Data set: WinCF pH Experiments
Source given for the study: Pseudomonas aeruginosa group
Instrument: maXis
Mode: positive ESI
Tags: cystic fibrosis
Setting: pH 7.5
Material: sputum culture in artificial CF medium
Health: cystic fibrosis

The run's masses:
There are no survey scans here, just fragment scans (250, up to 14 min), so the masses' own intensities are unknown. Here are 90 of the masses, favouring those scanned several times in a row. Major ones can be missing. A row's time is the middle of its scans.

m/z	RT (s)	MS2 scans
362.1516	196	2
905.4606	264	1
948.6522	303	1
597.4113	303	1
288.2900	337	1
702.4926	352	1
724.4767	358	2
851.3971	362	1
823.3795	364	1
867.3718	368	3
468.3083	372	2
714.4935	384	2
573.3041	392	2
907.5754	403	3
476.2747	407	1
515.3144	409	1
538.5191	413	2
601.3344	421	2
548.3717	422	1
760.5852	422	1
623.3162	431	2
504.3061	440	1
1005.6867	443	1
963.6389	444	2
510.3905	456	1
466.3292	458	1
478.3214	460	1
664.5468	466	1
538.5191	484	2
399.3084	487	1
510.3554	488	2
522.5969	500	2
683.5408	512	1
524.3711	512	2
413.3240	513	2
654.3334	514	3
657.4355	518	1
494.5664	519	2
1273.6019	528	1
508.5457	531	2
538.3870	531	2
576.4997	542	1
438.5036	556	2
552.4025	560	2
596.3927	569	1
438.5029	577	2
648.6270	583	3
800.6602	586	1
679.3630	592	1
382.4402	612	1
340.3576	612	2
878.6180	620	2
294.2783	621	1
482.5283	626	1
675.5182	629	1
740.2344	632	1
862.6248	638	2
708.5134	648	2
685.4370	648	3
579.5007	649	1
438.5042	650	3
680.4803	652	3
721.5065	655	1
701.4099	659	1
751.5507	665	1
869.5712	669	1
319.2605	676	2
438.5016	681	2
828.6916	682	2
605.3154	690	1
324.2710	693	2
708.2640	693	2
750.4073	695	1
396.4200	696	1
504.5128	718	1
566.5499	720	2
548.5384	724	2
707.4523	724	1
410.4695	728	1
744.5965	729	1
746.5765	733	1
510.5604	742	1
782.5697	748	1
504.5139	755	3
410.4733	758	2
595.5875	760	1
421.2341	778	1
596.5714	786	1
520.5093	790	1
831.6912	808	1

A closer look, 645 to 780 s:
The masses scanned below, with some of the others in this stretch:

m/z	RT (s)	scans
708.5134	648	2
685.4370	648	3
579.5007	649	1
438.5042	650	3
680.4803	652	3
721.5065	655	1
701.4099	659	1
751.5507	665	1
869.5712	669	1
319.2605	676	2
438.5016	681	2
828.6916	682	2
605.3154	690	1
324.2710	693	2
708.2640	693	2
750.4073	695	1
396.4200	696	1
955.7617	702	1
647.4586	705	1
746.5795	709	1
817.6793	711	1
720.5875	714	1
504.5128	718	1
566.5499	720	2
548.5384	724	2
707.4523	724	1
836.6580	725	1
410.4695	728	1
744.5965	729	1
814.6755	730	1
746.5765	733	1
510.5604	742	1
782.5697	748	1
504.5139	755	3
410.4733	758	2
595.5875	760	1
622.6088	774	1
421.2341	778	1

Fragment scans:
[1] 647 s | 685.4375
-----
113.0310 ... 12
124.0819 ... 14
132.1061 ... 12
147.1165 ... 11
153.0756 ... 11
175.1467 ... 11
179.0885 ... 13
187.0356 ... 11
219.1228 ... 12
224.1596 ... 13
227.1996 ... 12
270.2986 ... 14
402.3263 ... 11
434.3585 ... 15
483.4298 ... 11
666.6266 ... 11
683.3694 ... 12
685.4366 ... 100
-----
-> Tentative composition C42H63NaO4P+. This ion alone may not settle the call.

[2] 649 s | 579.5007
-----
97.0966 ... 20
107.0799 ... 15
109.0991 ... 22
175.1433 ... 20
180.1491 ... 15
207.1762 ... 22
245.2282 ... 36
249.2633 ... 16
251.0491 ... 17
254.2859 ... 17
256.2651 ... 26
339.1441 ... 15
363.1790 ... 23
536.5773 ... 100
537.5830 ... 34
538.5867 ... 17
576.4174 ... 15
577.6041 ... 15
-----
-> Tentative composition C36H67O5+. A better scan would help confirm this. Some main peaks are unassigned, so the spectrum may be mixed.

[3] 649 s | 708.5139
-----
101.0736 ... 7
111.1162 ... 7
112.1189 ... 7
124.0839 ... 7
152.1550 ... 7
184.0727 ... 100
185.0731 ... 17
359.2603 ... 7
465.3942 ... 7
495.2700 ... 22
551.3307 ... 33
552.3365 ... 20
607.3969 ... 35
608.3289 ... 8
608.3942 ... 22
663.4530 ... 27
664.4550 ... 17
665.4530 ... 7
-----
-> Precursor loses C2H7N to 663.4530. Fragments with one fitting formula: 111.1162 C8H15+. Formula: undetermined. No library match.

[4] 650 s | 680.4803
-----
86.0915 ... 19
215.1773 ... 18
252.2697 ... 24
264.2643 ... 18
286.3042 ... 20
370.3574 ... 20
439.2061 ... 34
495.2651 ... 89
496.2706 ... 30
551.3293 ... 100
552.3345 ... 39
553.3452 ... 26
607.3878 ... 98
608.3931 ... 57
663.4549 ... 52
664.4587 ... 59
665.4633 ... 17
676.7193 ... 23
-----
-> Tentative composition C42H67NO4P+. Confidence 0.60. Likely class: Organic phosphoric acids and derivatives.
Annotated peaks:
664.4587: C42H65O4P+•
663.4549: C42H64O4P+
607.3878: C38H56O4P+
553.3452: C34H50O4P+
551.3293: C34H48O4P+
495.2651: C30H40O4P+
252.2697: C17H34N+

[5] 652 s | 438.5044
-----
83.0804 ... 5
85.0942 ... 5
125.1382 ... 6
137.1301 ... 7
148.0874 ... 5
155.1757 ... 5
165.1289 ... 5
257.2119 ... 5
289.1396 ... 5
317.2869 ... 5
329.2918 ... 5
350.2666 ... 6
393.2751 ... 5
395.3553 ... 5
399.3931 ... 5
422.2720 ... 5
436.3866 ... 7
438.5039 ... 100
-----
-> Tentative composition C30H64N+. A better scan would help confirm this.

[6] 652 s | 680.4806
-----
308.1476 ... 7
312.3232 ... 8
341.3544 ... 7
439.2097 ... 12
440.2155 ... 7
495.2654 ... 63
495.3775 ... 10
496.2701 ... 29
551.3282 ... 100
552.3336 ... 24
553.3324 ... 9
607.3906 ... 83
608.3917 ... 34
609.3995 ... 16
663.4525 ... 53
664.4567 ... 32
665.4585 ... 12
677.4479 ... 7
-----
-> [M+NH4]+ of C42H63O4P, probably Tris(2,4-di-tert-butylphenyl)phosphate, CC(C)(C)c1ccc(OP(=O)(Oc2ccc(C(C)(C)C)cc2C(C)(C)C)Oc2ccc(C(C)(C)C)cc2C(C)(C)C)c(C(C)(C)C)c1. Confidence 0.77. Likely class: Organic phosphoric acids and derivatives.
Candidates for C42H63O4P [M+NH4]+, with the chance of each:
77% Tris(2,4-di-tert-butylphenyl)phosphate, CC(C)(C)c1ccc(OP(=O)(Oc2ccc(C(C)(C)C)cc2C(C)(C)C)Oc2ccc(C(C)(C)C)cc2C(C)(C)C)c(C(C)(C)C)c1
23% none of these
Annotated peaks:
664.4567: C42H65O4P+•
663.4525: C42H64O4P+
607.3906: C38H56O4P+
551.3282: C34H48O4P+
495.2654: C30H40O4P+

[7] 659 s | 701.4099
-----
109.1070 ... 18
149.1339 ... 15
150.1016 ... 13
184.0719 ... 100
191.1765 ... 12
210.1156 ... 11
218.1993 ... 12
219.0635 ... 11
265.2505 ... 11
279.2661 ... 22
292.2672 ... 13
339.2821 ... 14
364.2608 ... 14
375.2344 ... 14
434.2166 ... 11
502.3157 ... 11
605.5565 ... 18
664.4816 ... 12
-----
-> Fragments with one fitting formula: 150.1016 C8H12N3+. Formula: undetermined. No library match.

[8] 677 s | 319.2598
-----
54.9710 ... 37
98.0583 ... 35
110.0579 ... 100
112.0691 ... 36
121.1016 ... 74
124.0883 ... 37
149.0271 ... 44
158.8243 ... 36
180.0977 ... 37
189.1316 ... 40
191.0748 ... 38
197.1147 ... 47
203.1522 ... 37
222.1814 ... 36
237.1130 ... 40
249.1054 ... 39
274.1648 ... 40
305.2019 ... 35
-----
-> Formula: undetermined. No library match.

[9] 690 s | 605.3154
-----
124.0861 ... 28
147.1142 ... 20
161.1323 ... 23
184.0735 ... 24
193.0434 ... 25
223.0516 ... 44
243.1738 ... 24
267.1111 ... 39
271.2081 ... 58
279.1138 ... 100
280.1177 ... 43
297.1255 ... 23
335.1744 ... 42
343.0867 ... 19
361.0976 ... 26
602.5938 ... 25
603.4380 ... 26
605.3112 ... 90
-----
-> [M+H]+ of C33H50O6P2; best candidate, uncertain: Bis (2,4-di-tert-butylphenyl) pentaerythritol diphosphite, CC(C)(C)c1ccc(OP2OCC3(CO2)COP(Oc2ccc(C(C)(C)C)cc2C(C)(C)C)OC3)c(C(C)(C)C)c1.

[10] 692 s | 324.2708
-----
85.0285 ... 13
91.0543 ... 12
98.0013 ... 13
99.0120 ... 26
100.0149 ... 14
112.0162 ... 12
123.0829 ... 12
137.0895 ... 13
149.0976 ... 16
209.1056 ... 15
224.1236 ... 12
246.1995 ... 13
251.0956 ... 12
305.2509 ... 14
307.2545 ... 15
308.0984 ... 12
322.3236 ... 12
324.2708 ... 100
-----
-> Fragments with one fitting formula: 91.0543 C7H7+, 85.0285 C4H5O2+. Formula: undetermined. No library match.

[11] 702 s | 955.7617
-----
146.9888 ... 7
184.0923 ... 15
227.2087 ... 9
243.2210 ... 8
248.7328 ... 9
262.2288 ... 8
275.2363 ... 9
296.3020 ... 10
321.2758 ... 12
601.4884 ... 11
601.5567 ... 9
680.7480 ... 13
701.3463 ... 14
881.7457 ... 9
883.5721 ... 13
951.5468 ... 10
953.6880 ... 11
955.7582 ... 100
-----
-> Tentative composition C57H104NaO9+. This ion alone may not settle the call.

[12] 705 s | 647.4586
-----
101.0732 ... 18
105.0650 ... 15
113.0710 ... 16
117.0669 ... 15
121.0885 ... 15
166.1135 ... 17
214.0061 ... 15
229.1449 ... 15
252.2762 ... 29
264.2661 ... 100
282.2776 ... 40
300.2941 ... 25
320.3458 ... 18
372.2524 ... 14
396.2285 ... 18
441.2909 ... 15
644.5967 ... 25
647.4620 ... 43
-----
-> Fragments with one fitting formula: 113.0710 C5H9N2O+, 105.0650 C3H9N2O2+. Formula: undetermined. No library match.

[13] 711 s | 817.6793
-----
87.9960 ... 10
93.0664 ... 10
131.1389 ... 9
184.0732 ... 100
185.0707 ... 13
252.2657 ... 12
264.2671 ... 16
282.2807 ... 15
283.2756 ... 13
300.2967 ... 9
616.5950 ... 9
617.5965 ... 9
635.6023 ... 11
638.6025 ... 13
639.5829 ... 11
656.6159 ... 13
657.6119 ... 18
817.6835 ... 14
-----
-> Tentatively the lipid PC O-38:2 (C46H90NO7P, [M+NH4]+). Confidence 0.58.
Annotated peaks:
817.6835: C46H94N2O7P+ (precursor)
639.5829: C40H80O3P+
283.2756: C17H35N2O+
264.2671: C18H34N+
185.0707: C11H9N2O+
93.0664: C2H9N2O2+

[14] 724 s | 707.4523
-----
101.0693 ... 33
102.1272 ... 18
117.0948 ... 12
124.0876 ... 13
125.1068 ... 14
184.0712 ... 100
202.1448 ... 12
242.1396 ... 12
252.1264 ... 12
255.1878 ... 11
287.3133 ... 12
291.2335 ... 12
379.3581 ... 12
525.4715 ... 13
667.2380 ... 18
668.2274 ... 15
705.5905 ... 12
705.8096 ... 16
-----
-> Fragments with one fitting formula: 125.1068 C7H13N2+, 102.1272 C6H16N+. Formula: undetermined. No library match.

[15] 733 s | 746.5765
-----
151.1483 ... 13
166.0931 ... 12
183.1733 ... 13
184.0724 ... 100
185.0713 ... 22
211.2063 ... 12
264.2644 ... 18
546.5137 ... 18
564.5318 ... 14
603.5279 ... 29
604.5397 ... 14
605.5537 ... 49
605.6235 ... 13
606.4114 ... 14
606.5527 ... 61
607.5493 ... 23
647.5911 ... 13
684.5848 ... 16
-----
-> Precursor loses C2H8NO4P to 605.5537. Fragments with one fitting formula: 151.1483 C11H19+. Formula: undetermined. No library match.

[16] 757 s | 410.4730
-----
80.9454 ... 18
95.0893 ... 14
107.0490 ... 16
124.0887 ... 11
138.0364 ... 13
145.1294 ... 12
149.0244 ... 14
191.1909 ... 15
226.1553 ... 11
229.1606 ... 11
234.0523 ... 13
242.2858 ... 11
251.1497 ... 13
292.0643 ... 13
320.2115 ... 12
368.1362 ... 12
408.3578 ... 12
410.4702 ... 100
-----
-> Tentative composition C28H60N+. A better scan would help confirm this. Some main peaks are unassigned, so the spectrum may be mixed.

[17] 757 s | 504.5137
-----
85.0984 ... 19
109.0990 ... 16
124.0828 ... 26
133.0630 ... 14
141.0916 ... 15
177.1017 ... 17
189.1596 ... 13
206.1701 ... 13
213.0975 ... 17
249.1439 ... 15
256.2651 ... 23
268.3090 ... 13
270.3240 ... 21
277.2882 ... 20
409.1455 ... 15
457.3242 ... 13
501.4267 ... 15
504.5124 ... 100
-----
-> Tentative composition C32H67NNaO+. This ion alone may not settle the call. Some main peaks are unassigned, so the spectrum may be mixed.

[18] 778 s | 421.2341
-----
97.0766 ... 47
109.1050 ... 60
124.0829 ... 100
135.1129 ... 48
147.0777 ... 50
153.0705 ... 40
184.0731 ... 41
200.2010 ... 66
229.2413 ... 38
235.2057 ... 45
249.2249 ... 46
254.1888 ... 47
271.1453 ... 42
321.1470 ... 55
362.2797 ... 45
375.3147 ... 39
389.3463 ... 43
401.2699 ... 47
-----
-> Fragments with one fitting formula: 97.0766 C5H9N2+. Formula: undetermined. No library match.

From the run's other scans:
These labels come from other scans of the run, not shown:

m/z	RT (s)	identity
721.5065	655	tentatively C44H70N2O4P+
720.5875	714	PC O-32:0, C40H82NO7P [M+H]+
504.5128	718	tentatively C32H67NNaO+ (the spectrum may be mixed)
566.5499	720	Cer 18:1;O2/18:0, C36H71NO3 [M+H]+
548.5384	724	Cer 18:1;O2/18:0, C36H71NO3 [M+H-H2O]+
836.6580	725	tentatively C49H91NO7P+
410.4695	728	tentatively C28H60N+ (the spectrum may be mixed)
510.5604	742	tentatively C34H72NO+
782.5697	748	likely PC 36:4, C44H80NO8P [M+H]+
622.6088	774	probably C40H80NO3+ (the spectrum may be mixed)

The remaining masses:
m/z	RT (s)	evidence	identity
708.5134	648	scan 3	unassigned
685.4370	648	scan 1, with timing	probably [M+Na]+ of the molecule that gives 680.4803 (likely Tris(2,4-di-tert-butylphenyl)phosphate), usually a lab contaminant
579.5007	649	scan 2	tentatively C36H67O5+ (the spectrum may be mixed)
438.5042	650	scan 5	tentatively C30H64N+
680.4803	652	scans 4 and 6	likely Tris(2,4-di-tert-butylphenyl)phosphate, C42H63O4P [M+NH4]+, usually a lab contaminant
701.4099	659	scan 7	unassigned
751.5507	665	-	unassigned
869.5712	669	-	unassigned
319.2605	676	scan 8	unassigned
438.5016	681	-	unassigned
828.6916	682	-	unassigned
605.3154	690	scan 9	tentatively Bis (2,4-di-tert-butylphenyl) pentaerythritol diphosphite, C33H50O6P2 [M+H]+, usually a lab contaminant
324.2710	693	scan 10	unassigned
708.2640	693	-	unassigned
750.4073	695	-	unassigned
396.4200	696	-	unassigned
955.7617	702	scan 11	tentatively C57H104NaO9+
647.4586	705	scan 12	unassigned
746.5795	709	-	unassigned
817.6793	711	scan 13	tentatively PC O-38:2, C46H90NO7P [M+NH4]+
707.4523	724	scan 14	unassigned
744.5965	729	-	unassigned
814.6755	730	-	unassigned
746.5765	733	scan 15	unassigned
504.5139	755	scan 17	tentatively C32H67NNaO+ (the spectrum may be mixed)
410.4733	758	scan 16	tentatively C28H60N+ (the spectrum may be mixed)
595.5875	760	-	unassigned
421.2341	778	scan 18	unassigned

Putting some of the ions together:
- At 652 s, 2 masses probably come from one molecule, likely Tris(2,4-di-tert-butylphenyl)phosphate (C42H63O4P), usually a lab contaminant: 680.4803 [M+NH4]+ and 685.4370 [M+Na]+.